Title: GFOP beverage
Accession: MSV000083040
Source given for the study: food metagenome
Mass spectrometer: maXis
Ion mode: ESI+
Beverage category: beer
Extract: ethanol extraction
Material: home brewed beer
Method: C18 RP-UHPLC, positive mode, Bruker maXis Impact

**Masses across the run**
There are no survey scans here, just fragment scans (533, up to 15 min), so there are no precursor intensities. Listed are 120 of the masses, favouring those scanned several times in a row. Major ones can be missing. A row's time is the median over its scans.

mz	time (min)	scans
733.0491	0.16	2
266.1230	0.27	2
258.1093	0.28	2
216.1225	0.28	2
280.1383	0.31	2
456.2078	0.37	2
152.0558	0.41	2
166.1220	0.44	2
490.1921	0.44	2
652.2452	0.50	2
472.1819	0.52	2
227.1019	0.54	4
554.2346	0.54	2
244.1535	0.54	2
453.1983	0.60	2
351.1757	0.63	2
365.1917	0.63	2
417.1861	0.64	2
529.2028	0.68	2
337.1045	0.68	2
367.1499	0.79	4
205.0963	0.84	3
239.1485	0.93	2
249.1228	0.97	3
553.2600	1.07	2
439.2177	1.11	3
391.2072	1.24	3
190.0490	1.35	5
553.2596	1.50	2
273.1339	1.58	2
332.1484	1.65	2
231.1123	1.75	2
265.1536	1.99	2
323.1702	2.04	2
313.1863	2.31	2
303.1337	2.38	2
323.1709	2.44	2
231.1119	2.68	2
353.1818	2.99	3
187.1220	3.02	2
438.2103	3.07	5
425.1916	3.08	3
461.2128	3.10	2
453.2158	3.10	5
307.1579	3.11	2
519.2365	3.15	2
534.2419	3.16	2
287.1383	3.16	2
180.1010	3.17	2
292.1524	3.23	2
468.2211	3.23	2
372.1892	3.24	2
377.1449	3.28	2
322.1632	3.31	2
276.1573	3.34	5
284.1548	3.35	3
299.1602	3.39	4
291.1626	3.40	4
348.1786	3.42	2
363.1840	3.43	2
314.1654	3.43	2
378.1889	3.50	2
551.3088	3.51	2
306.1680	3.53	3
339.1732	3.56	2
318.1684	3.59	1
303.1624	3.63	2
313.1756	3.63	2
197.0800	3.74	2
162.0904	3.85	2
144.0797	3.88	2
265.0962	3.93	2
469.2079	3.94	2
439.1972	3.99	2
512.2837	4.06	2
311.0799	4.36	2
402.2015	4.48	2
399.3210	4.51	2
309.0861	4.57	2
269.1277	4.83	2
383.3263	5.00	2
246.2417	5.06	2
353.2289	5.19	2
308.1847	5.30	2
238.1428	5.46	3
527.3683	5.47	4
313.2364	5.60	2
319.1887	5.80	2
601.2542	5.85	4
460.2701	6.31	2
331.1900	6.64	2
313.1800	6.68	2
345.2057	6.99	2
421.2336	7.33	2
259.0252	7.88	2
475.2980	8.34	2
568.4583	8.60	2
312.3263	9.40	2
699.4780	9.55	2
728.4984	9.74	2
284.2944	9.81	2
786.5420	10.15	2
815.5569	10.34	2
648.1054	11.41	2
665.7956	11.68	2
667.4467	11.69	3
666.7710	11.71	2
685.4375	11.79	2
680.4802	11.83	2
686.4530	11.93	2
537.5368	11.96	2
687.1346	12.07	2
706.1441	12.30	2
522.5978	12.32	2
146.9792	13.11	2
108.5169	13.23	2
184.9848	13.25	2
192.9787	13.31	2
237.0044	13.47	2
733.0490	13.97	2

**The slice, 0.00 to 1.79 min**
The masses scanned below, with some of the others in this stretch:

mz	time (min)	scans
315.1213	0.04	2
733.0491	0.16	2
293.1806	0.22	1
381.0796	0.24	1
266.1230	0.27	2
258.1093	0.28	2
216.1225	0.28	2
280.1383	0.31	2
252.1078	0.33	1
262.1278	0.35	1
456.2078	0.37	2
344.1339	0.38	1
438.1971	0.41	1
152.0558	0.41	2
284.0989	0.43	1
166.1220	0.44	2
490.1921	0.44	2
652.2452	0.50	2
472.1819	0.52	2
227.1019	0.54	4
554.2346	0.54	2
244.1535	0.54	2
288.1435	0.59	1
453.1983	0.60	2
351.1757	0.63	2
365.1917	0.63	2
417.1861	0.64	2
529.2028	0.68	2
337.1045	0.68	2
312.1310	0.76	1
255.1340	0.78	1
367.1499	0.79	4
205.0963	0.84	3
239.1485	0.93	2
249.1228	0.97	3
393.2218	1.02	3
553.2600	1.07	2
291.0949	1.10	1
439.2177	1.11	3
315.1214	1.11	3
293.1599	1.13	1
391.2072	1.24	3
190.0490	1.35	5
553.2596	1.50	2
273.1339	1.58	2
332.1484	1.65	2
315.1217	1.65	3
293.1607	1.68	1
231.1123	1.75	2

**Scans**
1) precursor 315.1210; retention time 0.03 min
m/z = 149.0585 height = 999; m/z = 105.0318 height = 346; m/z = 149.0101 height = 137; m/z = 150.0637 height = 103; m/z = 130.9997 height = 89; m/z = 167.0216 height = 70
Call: [M+H]+ of C18H18O5: Diethylene glycol dibenzoate, O=C(OCCOCCOC(=O)c1ccccc1)c1ccccc1, or an isomer much like it.
Structure candidates for C18H18O5 [M+H]+, most likely first: 41% Diethylene glycol dibenzoate, O=C(OCCOCCOC(=O)c1ccccc1)c1ccccc1; 59% other
Annotated peaks: m/z 149.0585 C9H9O2+; m/z 105.0318 C7H5O+

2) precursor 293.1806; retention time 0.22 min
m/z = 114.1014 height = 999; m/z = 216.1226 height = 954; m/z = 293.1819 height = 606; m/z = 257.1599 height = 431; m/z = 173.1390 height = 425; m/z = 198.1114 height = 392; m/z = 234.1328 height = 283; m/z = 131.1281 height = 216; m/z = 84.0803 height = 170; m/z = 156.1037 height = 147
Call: Ion C11H25N4O5+, likely [M+H]+ of C11H24N4O5; structure open.
Structure candidates for C11H24N4O5 [M+H]+, most likely first: 6% NC(N)=NCCCCNCC(=O)C(O)C(O)C(O)CO (in silico); 5% NC(N)=NCCCCNC(C=O)C(O)C(O)C(O)CO (in silico); 89% other
Annotated peaks: m/z 293.1819 C11H25N4O5+ (precursor); m/z 257.1599 C11H21N4O3+ (loss of 2 H2O); m/z 234.1328 C10H20NO5+ (loss of CH5N3); m/z 216.1226 C10H18NO4+ (loss of CH7N3O); m/z 198.1114 C10H16NO3+; m/z 173.1390 C7H17N4O+; m/z 131.1281 C5H15N4+; m/z 114.1014 C5H12N3+; m/z 84.0803 C5H10N+

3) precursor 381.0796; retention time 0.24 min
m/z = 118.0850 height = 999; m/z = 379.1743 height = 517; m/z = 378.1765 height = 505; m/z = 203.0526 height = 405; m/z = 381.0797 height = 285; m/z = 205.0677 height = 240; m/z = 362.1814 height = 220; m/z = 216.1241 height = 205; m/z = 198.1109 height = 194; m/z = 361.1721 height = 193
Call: Ion formula C15H18NaO10+; adduct and structure open. A better scan would help confirm this.

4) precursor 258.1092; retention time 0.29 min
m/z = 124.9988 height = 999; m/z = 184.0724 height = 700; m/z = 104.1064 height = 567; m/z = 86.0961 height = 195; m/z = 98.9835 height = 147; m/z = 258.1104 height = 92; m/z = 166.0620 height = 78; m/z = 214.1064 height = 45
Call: Glycero-3-phosphocholine, C8H20NO6P, [M+H]+, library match (level 2). SMILES C[N+](C)(C)CCOP(=O)([O-])OCC(O)CO. Compound class: Lipids and lipid-like molecules > Glycerophospholipids.
Annotated peaks: m/z 258.1104 C8H21NO6P+ (precursor); m/z 184.0724 C5H15NO4P+ phosphocholine head group; m/z 166.0620 C5H13NO3P+ (loss of C3H8O3); m/z 124.9988 C2H6O4P+; m/z 104.1064 C5H14NO+ choline; m/z 98.9835 H4O4P+; m/z 86.0961 C5H12N+

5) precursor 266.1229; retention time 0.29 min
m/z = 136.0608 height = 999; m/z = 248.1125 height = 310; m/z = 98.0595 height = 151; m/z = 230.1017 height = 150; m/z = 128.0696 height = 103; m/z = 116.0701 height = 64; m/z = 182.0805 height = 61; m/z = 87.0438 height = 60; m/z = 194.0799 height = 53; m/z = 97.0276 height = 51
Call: Ion C10H20NO7+, likely [M+H]+ of C10H19NO7; structure open.
Structure candidates for C10H19NO7 [M+H]+, most likely first: 19% 1-[(3-carboxypropyl)amino]-1-deoxy-fructofuranose, O=C(O)CCCNCC1(O)OC(CO)C(O)C1O; 7% O=C(O)CCCNCC1(O)OCC(O)C(O)C1O; 4% O=CC(NCCCC(=O)O)C(O)C(O)C(O)CO (in silico); 4% O=C(O)CCCNC1C(O)OC(CO)C(O)C1O; 66% other
Annotated peaks: m/z 248.1125 C10H18NO6+ (loss of H2O); m/z 230.1017 C10H16NO5+ (loss of 2 H2O); m/z 194.0799 C10H12NO3+; m/z 182.0805 C9H12NO3+; m/z 136.0608 C4H10NO4+; m/z 128.0696 C6H10NO2+; m/z 116.0701 C5H10NO2+; m/z 98.0595 C5H8NO+; m/z 97.0276 C5H5O2+; m/z 87.0438 C4H7O2+

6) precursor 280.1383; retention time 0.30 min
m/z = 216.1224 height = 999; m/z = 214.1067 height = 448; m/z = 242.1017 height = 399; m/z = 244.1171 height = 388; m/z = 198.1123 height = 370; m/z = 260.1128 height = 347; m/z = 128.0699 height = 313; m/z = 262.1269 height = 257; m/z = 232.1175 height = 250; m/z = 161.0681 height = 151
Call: Ion C11H22NO7+, likely [M+H]+ of C11H21NO7; structure open.
Structure candidates for C11H21NO7 [M+H]+, most likely first: 8% N-(1-Deoxy-1-fructosyl)valine, CC(C)C(NCC1(O)OC(CO)C(O)C1O)C(=O)O; 6% CC(C)C(NCC(=O)C(O)C(O)C(O)CO)C(=O)O; 6% N-(1-deoxy-fructopyranos-1-yl)-valine betaine, CC(C)C(NCC1(O)OCC(O)C(O)C1O)C(=O)O; 80% other
Annotated peaks: m/z 262.1269 C11H20NO6+ (loss of H2O); m/z 244.1171 C11H18NO5+ (loss of 2 H2O); m/z 232.1175 C10H18NO5+ (loss of CH4O2); m/z 216.1224 C10H18NO4+ (loss of CH2O2 + H2O); m/z 214.1067 C10H16NO4+; m/z 198.1123 C10H16NO3+; m/z 128.0699 C6H10NO2+

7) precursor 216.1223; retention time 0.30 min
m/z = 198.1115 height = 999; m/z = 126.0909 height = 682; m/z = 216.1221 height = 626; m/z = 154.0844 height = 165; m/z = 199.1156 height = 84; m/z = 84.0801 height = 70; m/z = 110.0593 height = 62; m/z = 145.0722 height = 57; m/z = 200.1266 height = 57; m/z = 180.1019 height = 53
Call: Ion formula C10H18NO4+; adduct and structure open.
Annotated peaks: m/z 216.1221 C10H18NO4+ (precursor); m/z 198.1115 C10H16NO3+ (loss of H2O); m/z 180.1019 C10H14NO2+ (loss of 2 H2O); m/z 154.0844 C8H12NO2+ (loss of C2H6O2); m/z 126.0909 C7H12NO+ (loss of C3H6O3); m/z 110.0593 C6H8NO+; m/z 84.0801 C5H10N+

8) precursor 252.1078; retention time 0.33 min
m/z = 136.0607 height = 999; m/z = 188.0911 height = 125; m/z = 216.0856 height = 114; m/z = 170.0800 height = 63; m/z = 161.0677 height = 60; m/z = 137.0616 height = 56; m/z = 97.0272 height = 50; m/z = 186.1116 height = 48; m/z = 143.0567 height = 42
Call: Ion C10H14N5O3+, likely [M+H]+ of C10H13N5O3; structure open.
Structure candidates for C10H13N5O3 [M+H]+, most likely first: 20% cordycepin, Nc1ncnc2c1ncn2C1OC(CO)CC1O; 7% Deoxyadenosine, Nc1ncnc2c1ncn2C1CC(O)C(CO)O1; 6% 5'-deoxyadenosine, CC1OC(n2cnc3c(N)ncnc32)C(O)C1O; 4% Oxetanocin A, Nc1ncnc2c1ncn2C1OC(CO)C1CO; 63% other
Annotated peaks: m/z 216.0856 C10H10N5O+ (loss of 2 H2O); m/z 188.0911 C9H10N5+ (loss of CH2O2 + H2O); m/z 170.0800 C8H12NO3+ (loss of C2H2N4); m/z 136.0607 C5H6N5+; m/z 97.0272 C5H5O2+

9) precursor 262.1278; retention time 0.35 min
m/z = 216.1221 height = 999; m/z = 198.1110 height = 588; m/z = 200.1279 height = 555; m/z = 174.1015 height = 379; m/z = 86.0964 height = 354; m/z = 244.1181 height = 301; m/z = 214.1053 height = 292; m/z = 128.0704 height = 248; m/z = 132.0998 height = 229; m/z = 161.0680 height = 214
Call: Comes out with scan 6, and together they fit one molecule, C11H21NO7, as [M+H]+ there and [M+H-H2O]+ here. The ion is then C11H20NO6+.
Annotated peaks: m/z 244.1181 C11H18NO5+ (loss of H2O); m/z 216.1221 C10H18NO4+ (loss of CH2O2); m/z 214.1053 C10H16NO4+ (loss of CH4O2); m/z 200.1279 C10H18NO3+ (loss of CH2O3); m/z 198.1110 C10H16NO3+ (loss of CH2O2 + H2O); m/z 128.0704 C6H10NO2+; m/z 86.0964 C5H12N+

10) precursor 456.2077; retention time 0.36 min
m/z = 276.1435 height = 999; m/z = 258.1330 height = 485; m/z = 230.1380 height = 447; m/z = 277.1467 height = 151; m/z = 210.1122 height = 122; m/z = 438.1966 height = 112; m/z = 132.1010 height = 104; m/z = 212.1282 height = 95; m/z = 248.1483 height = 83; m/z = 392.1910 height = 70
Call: Ion C18H34NO12+, likely [M+H]+ of C18H33NO12; structure open.
Structure candidates for C18H33NO12 [M+H]+, most likely first: 23% CC(C)CC(NCC1(O)OCC(O)C(OC2OC(CO)C(O)C(O)C2O)C1O)C(=O)O; 13% CC(C)CC(NCC1(O)OC(CO)C(OC2OC(CO)C(O)C(O)C2O)C1O)C(=O)O; 64% other
Annotated peaks: m/z 438.1966 C18H32NO11+ (loss of H2O); m/z 392.1910 C17H30NO9+ (loss of CH2O2 + H2O); m/z 276.1435 C12H22NO6+; m/z 258.1330 C12H20NO5+; m/z 248.1483 C11H22NO5+; m/z 230.1380 C11H20NO4+; m/z 212.1282 C11H18NO3+; m/z 210.1122 C11H16NO3+; m/z 132.1010 C6H14NO2+

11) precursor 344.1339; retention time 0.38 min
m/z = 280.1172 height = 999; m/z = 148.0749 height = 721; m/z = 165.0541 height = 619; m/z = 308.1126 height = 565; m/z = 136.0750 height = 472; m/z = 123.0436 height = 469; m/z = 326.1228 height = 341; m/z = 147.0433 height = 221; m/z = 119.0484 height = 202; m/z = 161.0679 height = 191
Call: [M+H]+ of C15H21NO8; probably N-Fructosyl tyrosine, O=C(O)C(Cc1ccc(O)cc1)NCC1(O)OC(CO)C(O)C1O or a near isomer.
Structure candidates for C15H21NO8 [M+H]+, most likely first: 16% N-(1-deoxy-fructopyranos-1-yl)-tyrosine betaine, O=C(O)C(Cc1ccc(O)cc1)NCC1(O)OCC(O)C(O)C1O; 16% N-Fructosyl tyrosine, O=C(O)C(Cc1ccc(O)cc1)NCC1(O)OC(CO)C(O)C1O; 4% O=C(O)C(Cc1ccc(O)cc1)NCC(=O)C(O)C(O)C(O)CO; 64% other
Annotated peaks: m/z 326.1228 C15H20NO7+ (loss of H2O); m/z 308.1126 C15H18NO6+ (loss of 2 H2O); m/z 280.1172 C14H18NO5+ (loss of CH2O2 + H2O); m/z 165.0541 C9H9O3+; m/z 148.0749 C9H10NO+; m/z 147.0433 C9H7O2+; m/z 136.0750 C8H10NO+; m/z 123.0436 C7H7O2+; m/z 119.0484 C8H7O+

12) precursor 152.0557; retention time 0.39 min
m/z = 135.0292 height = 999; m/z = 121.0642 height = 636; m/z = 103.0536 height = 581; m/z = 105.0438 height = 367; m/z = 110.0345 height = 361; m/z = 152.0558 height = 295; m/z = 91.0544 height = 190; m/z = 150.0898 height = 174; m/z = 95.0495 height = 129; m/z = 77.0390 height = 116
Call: Ion formula C5H6N5O+; adduct and structure open. Some main peaks are unassigned, so the spectrum may be mixed.

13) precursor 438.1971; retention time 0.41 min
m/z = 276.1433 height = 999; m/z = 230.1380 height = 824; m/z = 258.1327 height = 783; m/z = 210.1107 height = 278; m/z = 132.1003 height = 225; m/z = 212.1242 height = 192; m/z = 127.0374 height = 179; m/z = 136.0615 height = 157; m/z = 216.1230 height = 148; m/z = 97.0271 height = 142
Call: Comes out with scan 10, and the two masses fit one molecule, C18H33NO12, as [M+H]+ there and [M+H-H2O]+ here. That would make the ion C18H32NO11+.
Structure candidates for C18H33NO12 [M+H-H2O]+, most likely first: 10% CC(C)CC(NCC1(O)OC(CO)C(OC2OC(CO)C(O)C(O)C2O)C1O)C(=O)O; 4% CC(C)CC(NCC1(O)OCC(O)C(OC2OC(CO)C(O)C(O)C2O)C1O)C(=O)O; 86% other
Annotated peaks: m/z 276.1433 C12H22NO6+; m/z 258.1327 C12H20NO5+; m/z 230.1380 C11H20NO4+; m/z 216.1230 C10H18NO4+; m/z 210.1107 C11H16NO3+; m/z 132.1003 C6H14NO2+; m/z 127.0374 C6H7O3+; m/z 97.0271 C5H5O2+

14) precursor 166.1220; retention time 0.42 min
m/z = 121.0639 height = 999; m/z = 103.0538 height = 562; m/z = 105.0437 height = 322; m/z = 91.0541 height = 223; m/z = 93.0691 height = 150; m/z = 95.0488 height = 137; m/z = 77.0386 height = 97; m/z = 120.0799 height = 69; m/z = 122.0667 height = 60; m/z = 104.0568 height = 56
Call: Ion formula C10H16NO+; adduct and structure open.
Annotated peaks: m/z 121.0639 C8H9O+ (loss of C2H7N); m/z 120.0799 C8H10N+ (loss of C2H6O); m/z 103.0538 C8H7+; m/z 95.0488 C6H7O+ (loss of C4H9N); m/z 93.0691 C7H9+ (loss of C3H7NO); m/z 91.0541 C7H7+ (loss of C3H9NO); m/z 77.0386 C6H5+ (loss of C4H11NO)

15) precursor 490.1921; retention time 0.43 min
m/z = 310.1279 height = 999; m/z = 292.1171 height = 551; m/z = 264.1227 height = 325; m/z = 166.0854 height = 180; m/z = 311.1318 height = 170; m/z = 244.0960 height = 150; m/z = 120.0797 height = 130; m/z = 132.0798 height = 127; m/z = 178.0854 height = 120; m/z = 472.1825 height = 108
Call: Ion C21H32NO12+, likely [M+H]+ of C21H31NO12; structure open. Class: Carboxylic acids and derivatives.
Structure candidates for C21H31NO12 [M+H]+, most likely first: 24% O=C(O)C(Cc1ccccc1)NCC1(O)OCC(O)C(OC2OC(CO)C(O)C(O)C2O)C1O; 6% O=C(O)C(Cc1ccccc1)NCC1(O)OC(CO)C(OC2OC(CO)C(O)C(O)C2O)C1O (in silico); 70% other
Annotated peaks: m/z 310.1279 C15H20NO6+; m/z 292.1171 C15H18NO5+; m/z 264.1227 C14H18NO4+; m/z 244.0960 C14H14NO3+; m/z 178.0854 C10H12NO2+; m/z 166.0854 C9H12NO2+; m/z 132.0798 C9H10N+; m/z 120.0797 C8H10N+

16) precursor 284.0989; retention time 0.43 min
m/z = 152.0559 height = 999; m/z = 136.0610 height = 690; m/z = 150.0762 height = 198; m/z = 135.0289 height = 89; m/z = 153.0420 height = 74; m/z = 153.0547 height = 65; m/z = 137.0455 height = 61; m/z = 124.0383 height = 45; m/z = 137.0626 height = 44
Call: Mass differences fit C5H8O4 to 152.0559. No confident formula. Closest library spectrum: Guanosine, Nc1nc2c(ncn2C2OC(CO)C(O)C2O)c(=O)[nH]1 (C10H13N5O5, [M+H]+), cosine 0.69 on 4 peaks; too weak to name it.

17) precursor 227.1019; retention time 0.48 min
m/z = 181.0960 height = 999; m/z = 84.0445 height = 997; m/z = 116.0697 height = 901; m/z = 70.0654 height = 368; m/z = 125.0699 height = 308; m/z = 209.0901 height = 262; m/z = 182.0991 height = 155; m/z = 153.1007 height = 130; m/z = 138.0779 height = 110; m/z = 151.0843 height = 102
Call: Tentative: PyroGlu-Pro (C10H14N2O4, [M+H]+), O=C1CCC(C(=O)N2CCCC2C(=O)O)N1, or a close isomer.
Annotated peaks: m/z 209.0901 C10H13N2O3+ (loss of H2O); m/z 181.0960 C9H13N2O2+ (loss of CH2O2); m/z 116.0697 C5H10NO2+; m/z 84.0445 C4H6NO+; m/z 70.0654 C4H8N+

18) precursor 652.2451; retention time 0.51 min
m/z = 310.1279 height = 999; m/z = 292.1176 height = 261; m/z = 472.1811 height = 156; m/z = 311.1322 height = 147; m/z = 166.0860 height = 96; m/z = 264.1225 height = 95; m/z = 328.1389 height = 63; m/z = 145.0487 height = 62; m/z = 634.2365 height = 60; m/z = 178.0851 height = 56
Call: Ion C27H42NO17+, likely [M+H]+ of C27H41NO17; structure open.
Annotated peaks: m/z 472.1811 C21H30NO11+; m/z 328.1389 C15H22NO7+; m/z 310.1279 C15H20NO6+; m/z 292.1176 C15H18NO5+; m/z 264.1225 C14H18NO4+; m/z 178.0851 C10H12NO2+; m/z 166.0860 C9H12NO2+; m/z 145.0487 C6H9O4+

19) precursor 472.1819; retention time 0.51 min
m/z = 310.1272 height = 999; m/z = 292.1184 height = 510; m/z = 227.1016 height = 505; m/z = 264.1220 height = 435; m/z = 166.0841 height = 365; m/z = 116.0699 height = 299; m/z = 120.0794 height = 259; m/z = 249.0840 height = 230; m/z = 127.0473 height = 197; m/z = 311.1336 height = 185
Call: Elutes with scan 15, and together they fit one molecule, C21H31NO12, as [M+H]+ there and [M+H-H2O]+ here. The ion is then C21H30NO11+.
Structure candidates, most likely first: 26% O=C(O)C(Cc1ccccc1)NCC1(O)OCC(O)C(OC2OC(CO)C(O)C(O)C2O)C1O as [M+H-H2O]+; 4% O=C(O)C(Cc1ccccc1)NCC12OCC3OC(CO)(OCC(O1)C(O)C2O)C(O)C3O as [M+H]+ (in silico); 70% other
Annotated peaks: m/z 311.1336 C12H23O9+; m/z 310.1272 C15H20NO6+; m/z 292.1184 C15H18NO5+; m/z 264.1220 C14H18NO4+; m/z 166.0841 C9H12NO2+; m/z 120.0794 C8H10N+; m/z 116.0699 C5H10NO2+

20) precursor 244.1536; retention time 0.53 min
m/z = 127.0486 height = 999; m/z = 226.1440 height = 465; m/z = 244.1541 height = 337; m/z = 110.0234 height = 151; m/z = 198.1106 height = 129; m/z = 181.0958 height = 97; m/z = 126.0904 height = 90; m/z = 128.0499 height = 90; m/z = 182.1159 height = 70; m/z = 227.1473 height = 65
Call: Mass differences fit C2H6O to 198.1106. No confident formula. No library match.

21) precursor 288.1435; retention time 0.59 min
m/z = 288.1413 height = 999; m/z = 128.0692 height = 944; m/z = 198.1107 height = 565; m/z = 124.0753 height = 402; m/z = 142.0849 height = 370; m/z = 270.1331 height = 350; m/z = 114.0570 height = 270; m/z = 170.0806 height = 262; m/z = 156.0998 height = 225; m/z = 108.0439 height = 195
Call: C13H22NO6+ fits the precursor's mass; [M+H]+ of C13H21NO6. Structure not assigned.
Annotated peaks: m/z 288.1413 C13H22NO6+ (precursor); m/z 270.1331 C13H20NO5+ (loss of H2O); m/z 198.1107 C10H16NO3+ (loss of C3H6O3); m/z 170.0806 C8H12NO3+; m/z 156.0998 C8H14NO2+; m/z 142.0849 C7H12NO2+; m/z 128.0692 C6H10NO2+; m/z 124.0753 C7H10NO+; m/z 108.0439 C6H6NO+

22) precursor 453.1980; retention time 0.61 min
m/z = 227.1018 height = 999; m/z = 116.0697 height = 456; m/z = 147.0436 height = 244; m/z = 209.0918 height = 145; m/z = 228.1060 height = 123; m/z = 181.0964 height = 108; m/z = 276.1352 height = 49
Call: Appears at about the same time as scan 17, and the two masses fit one molecule, C10H14N2O4, as [M+H]+ there and [2M+H]+ here. The ion is then C20H29N4O8+.
Annotated peaks: m/z 227.1018 C10H15N2O4+; m/z 209.0918 C10H13N2O3+; m/z 181.0964 C9H13N2O2+; m/z 147.0436 C9H7O2+; m/z 116.0697 C5H10NO2+

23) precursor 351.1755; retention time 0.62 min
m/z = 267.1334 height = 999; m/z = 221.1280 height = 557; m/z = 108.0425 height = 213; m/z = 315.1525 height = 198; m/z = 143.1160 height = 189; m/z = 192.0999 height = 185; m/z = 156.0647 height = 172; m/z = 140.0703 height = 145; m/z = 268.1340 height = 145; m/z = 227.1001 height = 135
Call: Ion C14H27N2O8+, likely [M+H]+ of C14H26N2O8; structure open. Class: Carboxylic acids and derivatives.
Structure candidates for C14H26N2O8 [M+H]+, most likely first: 8% CC(C)CC(NC(=O)CNCC(=O)C(O)C(O)C(O)CO)C(=O)O (in silico); 6% CCC(C)C(NC(=O)CNCC(=O)C(O)C(O)C(O)CO)C(=O)O (in silico); 86% other
Annotated peaks: m/z 315.1525 C14H23N2O6+ (loss of 2 H2O); m/z 267.1334 C13H19N2O4+; m/z 221.1280 C12H17N2O2+; m/z 192.0999 C11H14NO2+; m/z 156.0647 C7H10NO3+; m/z 143.1160 C7H15N2O+; m/z 140.0703 C7H10NO2+; m/z 108.0425 C6H6NO+

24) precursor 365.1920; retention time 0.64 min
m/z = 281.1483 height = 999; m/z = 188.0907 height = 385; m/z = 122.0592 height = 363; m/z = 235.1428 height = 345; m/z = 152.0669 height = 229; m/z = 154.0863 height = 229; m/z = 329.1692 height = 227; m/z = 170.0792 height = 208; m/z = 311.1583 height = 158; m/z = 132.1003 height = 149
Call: Ion C15H29N2O8+, likely [M+H]+ of C15H28N2O8; structure open. Class: Carboxylic acids and derivatives.
Structure candidates for C15H28N2O8 [M+H]+, most likely first: 8% CC(C)CC(NC(=O)C(C)NCC(=O)C(O)C(O)C(O)CO)C(=O)O (in silico); 4% CC(C)CC(NC(=O)C(C)NC(C=O)C(O)C(O)C(O)CO)C(=O)O (in silico); 88% other
Annotated peaks: m/z 329.1692 C15H25N2O6+ (loss of 2 H2O); m/z 311.1583 C15H23N2O5+ (loss of 3 H2O); m/z 281.1483 C14H21N2O4+; m/z 235.1428 C13H19N2O2+; m/z 188.0907 C8H14NO4+; m/z 170.0792 C8H12NO3+; m/z 154.0863 C8H12NO2+; m/z 132.1003 C6H14NO2+; m/z 122.0592 C7H8NO+

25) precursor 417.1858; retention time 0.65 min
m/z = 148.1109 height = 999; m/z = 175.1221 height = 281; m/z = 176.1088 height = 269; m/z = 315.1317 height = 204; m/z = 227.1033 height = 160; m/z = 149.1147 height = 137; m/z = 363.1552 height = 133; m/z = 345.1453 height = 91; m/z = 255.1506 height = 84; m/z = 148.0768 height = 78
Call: Mass differences fit 3 H2O to 363.1552. Small ions: 148.1109 C10H14N+. No confident formula. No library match.

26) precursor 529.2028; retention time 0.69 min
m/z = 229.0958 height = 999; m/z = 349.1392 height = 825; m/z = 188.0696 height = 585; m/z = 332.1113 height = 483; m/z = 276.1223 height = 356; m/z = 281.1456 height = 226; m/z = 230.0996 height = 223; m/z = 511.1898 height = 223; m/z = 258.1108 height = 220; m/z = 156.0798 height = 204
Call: Ion C23H33N2O12+, likely [M+H]+ of C23H32N2O12; structure open.
Annotated peaks: m/z 511.1898 C23H31N2O11+ (loss of H2O); m/z 349.1392 C17H21N2O6+; m/z 332.1113 C17H18NO6+; m/z 276.1223 C15H18NO4+; m/z 258.1108 C15H16NO3+; m/z 229.0958 C13H13N2O2+; m/z 188.0696 C11H10NO2+; m/z 156.0798 C11H10N+

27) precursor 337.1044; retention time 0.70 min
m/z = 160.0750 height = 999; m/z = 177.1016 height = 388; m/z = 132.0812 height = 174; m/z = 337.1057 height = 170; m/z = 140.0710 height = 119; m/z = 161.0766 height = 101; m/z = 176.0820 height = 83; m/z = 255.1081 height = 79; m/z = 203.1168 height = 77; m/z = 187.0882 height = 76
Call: Small ions: 140.0710 C7H10NO2+, 132.0812 C9H10N+. No confident formula. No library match.

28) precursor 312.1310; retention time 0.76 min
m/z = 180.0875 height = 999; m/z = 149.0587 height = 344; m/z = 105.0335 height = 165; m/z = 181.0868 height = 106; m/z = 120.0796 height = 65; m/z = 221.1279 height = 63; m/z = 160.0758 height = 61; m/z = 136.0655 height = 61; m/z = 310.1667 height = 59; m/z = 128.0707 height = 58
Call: Ion C12H18N5O5+, likely [M+H]+ of C12H17N5O5; structure open.
Structure candidates for C12H17N5O5 [M+H]+, most likely first: 26% N2,N2-Dimethylguanosine, CN(C)c1nc2c(ncn2C2OC(CO)C(O)C2O)c(=O)[nH]1; 74% other
Annotated peaks: m/z 180.0875 C7H10N5O+; m/z 160.0758 C10H10NO+; m/z 149.0587 C9H9O2+; m/z 128.0707 C6H10NO2+; m/z 120.0796 C8H10N+; m/z 105.0335 C7H5O+

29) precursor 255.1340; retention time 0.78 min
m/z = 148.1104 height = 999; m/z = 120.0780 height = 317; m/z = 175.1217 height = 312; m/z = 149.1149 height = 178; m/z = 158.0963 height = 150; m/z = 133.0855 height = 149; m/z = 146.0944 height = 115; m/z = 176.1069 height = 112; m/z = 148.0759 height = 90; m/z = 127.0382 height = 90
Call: Ion formula probably C12H19N2O4+. The call may need more than this one scan.
Annotated peaks: m/z 176.1069 C11H14NO+ (loss of CH5NO3); m/z 175.1217 C11H15N2+ (loss of CH4O4); m/z 158.0963 C11H12N+; m/z 148.1104 C10H14N+; m/z 148.0759 C9H10NO+; m/z 146.0944 C10H12N+; m/z 133.0855 C6H13O3+; m/z 127.0382 C6H7O3+

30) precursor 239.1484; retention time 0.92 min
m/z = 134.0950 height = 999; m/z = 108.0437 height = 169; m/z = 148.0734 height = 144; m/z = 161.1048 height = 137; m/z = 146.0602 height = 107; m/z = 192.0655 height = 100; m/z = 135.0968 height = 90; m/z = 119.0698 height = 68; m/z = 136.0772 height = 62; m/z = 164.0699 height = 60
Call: Small ions: 119.0698 C5H11O3+. Formula candidates: C11H19N4O2+, score 0.43. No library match.

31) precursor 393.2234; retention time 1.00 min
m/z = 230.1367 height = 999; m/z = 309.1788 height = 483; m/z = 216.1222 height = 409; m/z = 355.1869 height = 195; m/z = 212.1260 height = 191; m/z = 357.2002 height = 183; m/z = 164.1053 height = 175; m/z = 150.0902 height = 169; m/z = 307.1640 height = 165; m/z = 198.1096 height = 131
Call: Ion C17H33N2O8+, likely [M+H]+ of C17H32N2O8; structure open.
Annotated peaks: m/z 357.2002 C17H29N2O6+ (loss of 2 H2O); m/z 309.1788 C16H25N2O4+; m/z 307.1640 C16H23N2O4+; m/z 230.1367 C11H20NO4+; m/z 216.1222 C10H18NO4+; m/z 212.1260 C11H18NO3+; m/z 164.1053 C10H14NO+; m/z 150.0902 C9H12NO+

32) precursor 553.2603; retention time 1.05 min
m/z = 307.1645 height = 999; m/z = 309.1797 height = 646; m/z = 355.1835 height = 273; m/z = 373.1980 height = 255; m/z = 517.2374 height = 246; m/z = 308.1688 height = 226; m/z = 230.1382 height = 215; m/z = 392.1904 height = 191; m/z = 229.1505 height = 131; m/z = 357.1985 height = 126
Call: Ion formula probably C23H41N2O13+.
Annotated peaks: m/z 517.2374 C23H37N2O11+ (loss of 2 H2O); m/z 392.1904 C17H30NO9+; m/z 373.1980 C22H29O5+; m/z 357.1985 C17H29N2O6+; m/z 355.1835 C17H27N2O6+; m/z 309.1797 C16H25N2O4+; m/z 230.1382 C11H20NO4+

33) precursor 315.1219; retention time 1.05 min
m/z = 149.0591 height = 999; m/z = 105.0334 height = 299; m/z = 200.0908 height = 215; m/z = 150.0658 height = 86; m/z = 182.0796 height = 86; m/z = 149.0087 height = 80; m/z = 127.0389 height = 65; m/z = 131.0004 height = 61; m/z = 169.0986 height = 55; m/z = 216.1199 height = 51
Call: Likely Diethylene glycol dibenzoate, O=C(OCCOCCOC(=O)c1ccccc1)c1ccccc1 (C18H18O5, [M+H]+). A better scan would help confirm this.
Structure candidates for C18H18O5 [M+H]+, most likely first: 77% Diethylene glycol dibenzoate, O=C(OCCOCCOC(=O)c1ccccc1)c1ccccc1; 23% other
Annotated peaks: m/z 149.0591 C9H9O2+; m/z 127.0389 C6H7O3+; m/z 105.0334 C7H5O+ benzoyl

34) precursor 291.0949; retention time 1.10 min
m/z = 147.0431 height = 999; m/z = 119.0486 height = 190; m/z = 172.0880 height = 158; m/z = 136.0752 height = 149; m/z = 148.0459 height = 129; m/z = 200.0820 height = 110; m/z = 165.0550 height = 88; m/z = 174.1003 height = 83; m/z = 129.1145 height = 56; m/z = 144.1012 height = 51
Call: Formula candidates: C14H15N2O5+, score 0.10. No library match.

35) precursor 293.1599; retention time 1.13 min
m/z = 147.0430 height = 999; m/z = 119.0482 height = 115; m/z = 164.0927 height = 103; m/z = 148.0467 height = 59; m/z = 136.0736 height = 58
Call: [M+H]+ of C14H20N4O3; best candidate, uncertain: N=C(N)NCC(O)CCNC(=O)C=Cc1ccc(O)cc1.
Structure candidates for C14H20N4O3 [M+H]+, most likely first: 54% N=C(N)NCC(O)CCNC(=O)C=Cc1ccc(O)cc1; 3% NC(N)=NCCC(O)CNC(=O)C=Cc1ccc(O)cc1; 43% other
Annotated peaks: m/z 164.0927 C9H12N2O+•; m/z 147.0430 C9H7O2+; m/z 119.0482 C8H7O+

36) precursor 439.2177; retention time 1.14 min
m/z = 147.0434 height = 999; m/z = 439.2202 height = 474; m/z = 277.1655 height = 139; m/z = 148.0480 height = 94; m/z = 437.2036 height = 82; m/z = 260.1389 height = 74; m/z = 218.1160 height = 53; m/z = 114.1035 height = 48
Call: Ion C20H31N4O7+, likely [M+H]+ of C20H30N4O7; structure open.
Structure candidates for C20H30N4O7 [M+H]+, most likely first: 20% N=C(N)NCCCCNC(=O)C=Cc1ccc(OC2OC(CO)C(O)C(O)C2O)cc1 (in silico); 80% other
Annotated peaks: m/z 439.2202 C20H31N4O7+ (precursor); m/z 277.1655 C14H21N4O2+; m/z 260.1389 C14H18N3O2+; m/z 218.1160 C13H16NO2+; m/z 147.0434 C9H7O2+

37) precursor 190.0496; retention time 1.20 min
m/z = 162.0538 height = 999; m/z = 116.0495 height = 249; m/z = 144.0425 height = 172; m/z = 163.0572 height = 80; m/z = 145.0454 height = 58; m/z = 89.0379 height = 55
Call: Likely Kynurenic acid, O=C(O)c1cc(=O)c2ccccc2[nH]1 (C10H7NO3, [M+H]+). Class: Quinolines and derivatives.
Structure candidates for C10H7NO3 [M+H]+, most likely first: 79% Kynurenic acid, O=C(O)c1cc(=O)c2ccccc2[nH]1; 5% 8-hydroxy-2-quinolinecarboxylic acid, O=C(O)c1ccc2cccc(O)c2n1; 16% other
Annotated peaks: m/z 162.0538 C9H8NO2+ (loss of CO); m/z 144.0425 C9H6NO+ (loss of CH2O2); m/z 116.0495 C8H6N+ (loss of C2H2O3); m/z 89.0379 C7H5+

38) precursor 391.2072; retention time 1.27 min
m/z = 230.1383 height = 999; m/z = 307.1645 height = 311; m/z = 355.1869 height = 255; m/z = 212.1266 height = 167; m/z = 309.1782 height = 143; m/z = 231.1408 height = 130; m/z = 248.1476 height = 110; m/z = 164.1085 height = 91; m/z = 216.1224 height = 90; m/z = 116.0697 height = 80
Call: Ion C17H31N2O8+, likely [M+H]+ of C17H30N2O8; structure open. Class: Carboxylic acids and derivatives.
Structure candidates for C17H30N2O8 [M+H]+, most likely first: 17% CC(C)CC(NCC(=O)C(O)C(O)C(O)CO)C(=O)N1CCCC1C(=O)O (in silico); 3% CCC(C)C(NCC(=O)C(O)C(O)C(O)CO)C(=O)N1CCCC1C(=O)O (in silico); 80% other
Annotated peaks: m/z 355.1869 C17H27N2O6+ (loss of 2 H2O); m/z 309.1782 C16H25N2O4+; m/z 307.1645 C16H23N2O4+; m/z 248.1476 C11H22NO5+; m/z 230.1383 C11H20NO4+; m/z 216.1224 C10H18NO4+; m/z 212.1266 C11H18NO3+; m/z 116.0697 C5H10NO2+

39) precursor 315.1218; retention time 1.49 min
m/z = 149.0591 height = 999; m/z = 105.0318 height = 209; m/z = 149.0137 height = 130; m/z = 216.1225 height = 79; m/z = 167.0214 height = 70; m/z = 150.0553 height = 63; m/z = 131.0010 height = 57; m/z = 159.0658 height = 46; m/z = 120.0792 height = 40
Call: [M+H]+ of C18H18O5: Diethylene glycol dibenzoate, O=C(OCCOCCOC(=O)c1ccccc1)c1ccccc1, or an isomer much like it.
Structure candidates for C18H18O5 [M+H]+, most likely first: 41% Diethylene glycol dibenzoate, O=C(OCCOCCOC(=O)c1ccccc1)c1ccccc1; 59% other
Annotated peaks: m/z 149.0591 C9H9O2+; m/z 105.0318 C7H5O+

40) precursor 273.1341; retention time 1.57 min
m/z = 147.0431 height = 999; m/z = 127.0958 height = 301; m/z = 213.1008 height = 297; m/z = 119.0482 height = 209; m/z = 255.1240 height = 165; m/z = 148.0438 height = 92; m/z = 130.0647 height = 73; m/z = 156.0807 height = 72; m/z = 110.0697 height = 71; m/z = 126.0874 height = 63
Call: Ion C14H17N4O2+, likely [M+H]+ of C14H16N4O2; structure open. Class: Cinnamic acids and derivatives.
Annotated peaks: m/z 255.1240 C14H15N4O+ (loss of H2O); m/z 213.1008 C13H13N2O+ (loss of CH4N2O); m/z 156.0807 C11H10N+; m/z 147.0431 C9H7O2+; m/z 130.0647 C9H8N+; m/z 119.0482 C8H7O+; m/z 110.0697 C5H8N3+

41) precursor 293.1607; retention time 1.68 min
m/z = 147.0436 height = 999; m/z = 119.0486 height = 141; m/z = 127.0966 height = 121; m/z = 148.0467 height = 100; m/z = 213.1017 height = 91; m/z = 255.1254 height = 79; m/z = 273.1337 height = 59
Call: Ion C14H21N4O3+, likely [M+H]+ of C14H20N4O3; structure open. Class: Cinnamic acids and derivatives.
Structure candidates for C14H20N4O3 [M+H]+, most likely first: 27% N=C(N)NCC(O)CCNC(=O)C=Cc1ccc(O)cc1; 4% NC(N)=NCCC(O)CNC(=O)C=Cc1ccc(O)cc1; 69% other
Annotated peaks: m/z 213.1017 C13H13N2O+; m/z 147.0436 C9H7O2+; m/z 127.0966 C5H11N4+; m/z 119.0486 C8H7O+

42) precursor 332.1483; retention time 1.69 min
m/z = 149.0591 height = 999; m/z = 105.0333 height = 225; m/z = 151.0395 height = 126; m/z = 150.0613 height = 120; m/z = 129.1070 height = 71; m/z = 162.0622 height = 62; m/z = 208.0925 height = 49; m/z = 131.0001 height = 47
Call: [M+NH4]+ of C18H18O5; probably Diethylene glycol dibenzoate, O=C(OCCOCCOC(=O)c1ccccc1)c1ccccc1 or a near isomer.
Structure candidates for C18H18O5 [M+NH4]+, most likely first: 48% Diethylene glycol dibenzoate, O=C(OCCOCCOC(=O)c1ccccc1)c1ccccc1; 52% other
Annotated peaks: m/z 149.0591 C9H9O2+; m/z 105.0333 C7H5O+

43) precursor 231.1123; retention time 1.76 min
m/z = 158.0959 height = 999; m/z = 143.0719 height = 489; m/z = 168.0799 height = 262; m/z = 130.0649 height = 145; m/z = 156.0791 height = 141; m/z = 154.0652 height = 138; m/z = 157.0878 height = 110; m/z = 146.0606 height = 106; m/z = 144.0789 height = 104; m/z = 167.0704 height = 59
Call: Tetrahydroharman-3-carboxylic acid, C13H14N2O2, [M+H]+, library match (level 2). SMILES [nH]1c2c(c3ccccc13)CC(C(=O)O)NC2C. Compound class: Alkaloids and derivatives > Harmala alkaloids.
Annotated peaks: m/z 168.0799 C12H10N+ (loss of CH5NO2); m/z 158.0959 C11H12N+ (loss of C2H3NO2); m/z 157.0878 C11H11N+•; m/z 156.0791 C11H10N+ (loss of C2H5NO2); m/z 154.0652 C11H8N+ (loss of C2H7NO2); m/z 144.0789 C10H10N+ (loss of C3H5NO2); m/z 143.0719 C10H9N+•; m/z 130.0649 C9H8N+ indolylmethyl (quinolinium)

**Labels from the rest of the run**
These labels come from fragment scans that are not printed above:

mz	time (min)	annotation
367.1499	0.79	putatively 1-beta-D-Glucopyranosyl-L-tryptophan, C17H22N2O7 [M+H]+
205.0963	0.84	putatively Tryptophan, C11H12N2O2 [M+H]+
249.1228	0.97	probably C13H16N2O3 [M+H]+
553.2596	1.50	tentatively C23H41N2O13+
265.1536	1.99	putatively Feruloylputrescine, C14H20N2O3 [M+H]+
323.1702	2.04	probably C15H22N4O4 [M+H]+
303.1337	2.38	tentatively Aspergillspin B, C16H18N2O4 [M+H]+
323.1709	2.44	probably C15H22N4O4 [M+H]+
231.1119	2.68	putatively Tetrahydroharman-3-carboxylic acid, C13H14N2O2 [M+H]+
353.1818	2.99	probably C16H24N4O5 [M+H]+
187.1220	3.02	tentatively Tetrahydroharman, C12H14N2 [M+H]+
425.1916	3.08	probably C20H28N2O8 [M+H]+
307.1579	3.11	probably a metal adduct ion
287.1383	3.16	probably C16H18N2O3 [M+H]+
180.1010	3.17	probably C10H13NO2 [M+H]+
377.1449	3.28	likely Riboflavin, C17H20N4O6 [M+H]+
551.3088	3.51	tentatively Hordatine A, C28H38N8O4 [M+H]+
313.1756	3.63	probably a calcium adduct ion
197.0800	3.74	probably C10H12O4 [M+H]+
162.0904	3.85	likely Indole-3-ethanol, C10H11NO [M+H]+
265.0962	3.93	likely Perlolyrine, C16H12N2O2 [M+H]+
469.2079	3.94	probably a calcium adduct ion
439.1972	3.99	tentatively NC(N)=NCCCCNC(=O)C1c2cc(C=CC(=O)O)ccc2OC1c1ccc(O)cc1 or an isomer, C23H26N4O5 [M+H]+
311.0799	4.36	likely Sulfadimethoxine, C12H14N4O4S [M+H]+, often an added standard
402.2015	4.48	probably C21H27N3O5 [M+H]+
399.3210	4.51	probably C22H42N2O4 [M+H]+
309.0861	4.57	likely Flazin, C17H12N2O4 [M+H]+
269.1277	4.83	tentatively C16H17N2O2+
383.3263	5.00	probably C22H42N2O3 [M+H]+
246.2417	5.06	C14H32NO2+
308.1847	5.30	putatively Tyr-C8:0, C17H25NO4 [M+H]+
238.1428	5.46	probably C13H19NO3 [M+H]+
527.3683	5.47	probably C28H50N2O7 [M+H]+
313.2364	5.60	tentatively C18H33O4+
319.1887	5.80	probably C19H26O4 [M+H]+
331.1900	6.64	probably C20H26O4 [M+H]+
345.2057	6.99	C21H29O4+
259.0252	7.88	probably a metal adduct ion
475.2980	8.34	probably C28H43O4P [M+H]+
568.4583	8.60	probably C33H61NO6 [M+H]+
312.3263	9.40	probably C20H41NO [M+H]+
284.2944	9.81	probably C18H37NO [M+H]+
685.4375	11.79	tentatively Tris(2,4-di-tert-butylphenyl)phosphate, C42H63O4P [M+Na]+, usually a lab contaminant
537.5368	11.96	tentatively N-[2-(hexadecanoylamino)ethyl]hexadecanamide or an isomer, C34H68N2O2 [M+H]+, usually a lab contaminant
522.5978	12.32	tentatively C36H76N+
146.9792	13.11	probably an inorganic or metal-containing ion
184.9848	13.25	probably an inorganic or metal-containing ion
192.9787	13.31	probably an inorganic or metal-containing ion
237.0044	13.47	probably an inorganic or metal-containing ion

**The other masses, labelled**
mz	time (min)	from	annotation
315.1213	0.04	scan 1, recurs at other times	Diethylene glycol dibenzoate or an isomer, C18H18O5 [M+H]+, usually a lab contaminant (perhaps background, or a peak's tail)
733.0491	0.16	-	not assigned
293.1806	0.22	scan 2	probably C11H24N4O5 [M+H]+
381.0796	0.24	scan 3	probably C15H18NaO10+
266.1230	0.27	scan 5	probably C10H19NO7 [M+H]+
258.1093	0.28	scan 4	putatively Glycero-3-phosphocholine, C8H20NO6P [M+H]+
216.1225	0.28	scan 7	C10H18NO4+
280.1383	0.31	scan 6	probably C11H21NO7 [M+H]+
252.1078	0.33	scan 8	probably C10H13N5O3 [M+H]+
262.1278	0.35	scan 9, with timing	probably [M+H-H2O]+ of the molecule that gives 280.1383 (C11H21NO7)
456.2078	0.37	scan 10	probably C18H33NO12 [M+H]+
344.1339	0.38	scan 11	likely N-Fructosyl tyrosine or an isomer, C15H21NO8 [M+H]+
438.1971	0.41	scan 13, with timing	probably [M+H-H2O]+ of the molecule that gives 456.2078 (C18H33NO12)
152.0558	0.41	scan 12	probably C5H6N5O+ (the spectrum may be mixed)
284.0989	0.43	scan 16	not assigned
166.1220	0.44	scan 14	C10H16NO+
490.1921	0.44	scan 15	probably C21H31NO12 [M+H]+
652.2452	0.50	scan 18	probably C27H41NO17 [M+H]+
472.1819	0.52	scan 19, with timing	probably [M+H-H2O]+ of the molecule that gives 490.1921 (C21H31NO12)
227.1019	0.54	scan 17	tentatively PyroGlu-Pro or an isomer, C10H14N2O4 [M+H]+
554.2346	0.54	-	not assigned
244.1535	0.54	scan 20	not assigned
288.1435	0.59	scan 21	probably C13H21NO6 [M+H]+
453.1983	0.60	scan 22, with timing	probably [2M+H]+ of the molecule that gives 227.1019 (tentatively PyroGlu-Pro or an isomer)
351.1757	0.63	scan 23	probably C14H26N2O8 [M+H]+
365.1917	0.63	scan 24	probably C15H28N2O8 [M+H]+
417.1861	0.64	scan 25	not assigned
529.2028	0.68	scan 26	probably C23H32N2O12 [M+H]+
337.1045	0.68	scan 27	not assigned
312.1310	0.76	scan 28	probably C12H17N5O5 [M+H]+
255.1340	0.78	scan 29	tentatively C12H19N2O4+
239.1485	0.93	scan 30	not assigned
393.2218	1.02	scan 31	probably C17H32N2O8 [M+H]+
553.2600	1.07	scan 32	tentatively C23H41N2O13+
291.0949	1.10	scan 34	not assigned
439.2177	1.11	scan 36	probably C20H30N4O7 [M+H]+
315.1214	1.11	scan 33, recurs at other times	likely Diethylene glycol dibenzoate, C18H18O5 [M+H]+, usually a lab contaminant (perhaps background, or a peak's tail)
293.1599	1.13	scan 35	tentatively N=C(N)NCC(O)CCNC(=O)C=Cc1ccc(O)cc1, C14H20N4O3 [M+H]+
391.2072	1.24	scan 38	probably C17H30N2O8 [M+H]+
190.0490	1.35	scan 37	likely Kynurenic acid, C10H7NO3 [M+H]+
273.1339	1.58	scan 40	probably C14H16N4O2 [M+H]+
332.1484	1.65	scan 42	likely Diethylene glycol dibenzoate or an isomer, C18H18O5 [M+NH4]+, usually a lab contaminant
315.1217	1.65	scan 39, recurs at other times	Diethylene glycol dibenzoate or an isomer, C18H18O5 [M+H]+, usually a lab contaminant (perhaps background, or a peak's tail)
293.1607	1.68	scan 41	probably C14H20N4O3 [M+H]+
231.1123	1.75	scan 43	putatively Tetrahydroharman-3-carboxylic acid, C13H14N2O2 [M+H]+
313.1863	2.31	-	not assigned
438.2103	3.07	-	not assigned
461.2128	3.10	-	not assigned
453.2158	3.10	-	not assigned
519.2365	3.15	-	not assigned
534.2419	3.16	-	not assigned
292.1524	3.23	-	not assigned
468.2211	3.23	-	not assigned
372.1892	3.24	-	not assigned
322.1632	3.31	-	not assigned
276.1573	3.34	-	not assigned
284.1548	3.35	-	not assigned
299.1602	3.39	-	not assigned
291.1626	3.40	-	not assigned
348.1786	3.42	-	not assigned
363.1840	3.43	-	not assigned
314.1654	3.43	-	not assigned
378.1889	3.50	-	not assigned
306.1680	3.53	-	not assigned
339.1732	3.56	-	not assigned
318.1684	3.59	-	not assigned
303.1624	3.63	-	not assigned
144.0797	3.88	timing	probably [M+H-H2O]+ of the molecule that gives 162.0904 (likely Indole-3-ethanol)
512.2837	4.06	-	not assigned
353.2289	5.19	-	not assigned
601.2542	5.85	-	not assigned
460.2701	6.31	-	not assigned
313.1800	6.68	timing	probably [M+H-H2O]+ of the molecule that gives 331.1900 (C20H26O4)
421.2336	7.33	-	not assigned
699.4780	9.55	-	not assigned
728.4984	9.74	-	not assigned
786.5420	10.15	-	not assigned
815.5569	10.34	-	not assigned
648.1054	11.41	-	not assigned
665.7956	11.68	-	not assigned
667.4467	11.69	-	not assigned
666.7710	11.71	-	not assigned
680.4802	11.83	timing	probably [M+NH4]+ of the molecule that gives 685.4375 (tentatively Tris(2,4-di-tert-butylphenyl)phosphate), usually a lab contaminant
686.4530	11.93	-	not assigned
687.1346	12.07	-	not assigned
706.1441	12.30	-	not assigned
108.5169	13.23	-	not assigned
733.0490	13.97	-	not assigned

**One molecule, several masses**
- At 0.31 min, 2 masses probably come from one molecule, C11H21NO7: 280.1383 [M+H]+ and 262.1278 [M+H-H2O]+.
- At 0.37 min, 2 masses probably come from one molecule, C18H33NO12: 456.2078 [M+H]+ and 438.1971 [M+H-H2O]+.
- At 0.44 min, 2 masses probably come from one molecule, C21H31NO12: 490.1921 [M+H]+ and 472.1819 [M+H-H2O]+.
- At 0.54 min, 2 masses probably come from one molecule, tentatively PyroGlu-Pro or an isomer (C10H14N2O4): 227.1019 [M+H]+ and 453.1983 [2M+H]+.
- At 3.85 min, 2 masses probably come from one molecule, likely Indole-3-ethanol (C10H11NO): 162.0904 [M+H]+ and 144.0797 [M+H-H2O]+.
- At 6.64 min, 2 masses probably come from one molecule, C20H26O4: 331.1900 [M+H]+ and 313.1800 [M+H-H2O]+.
- At 11.79 min, 2 masses probably come from one molecule, tentatively Tris(2,4-di-tert-butylphenyl)phosphate (C42H63O4P), usually a lab contaminant: 685.4375 [M+Na]+ and 680.4802 [M+NH4]+.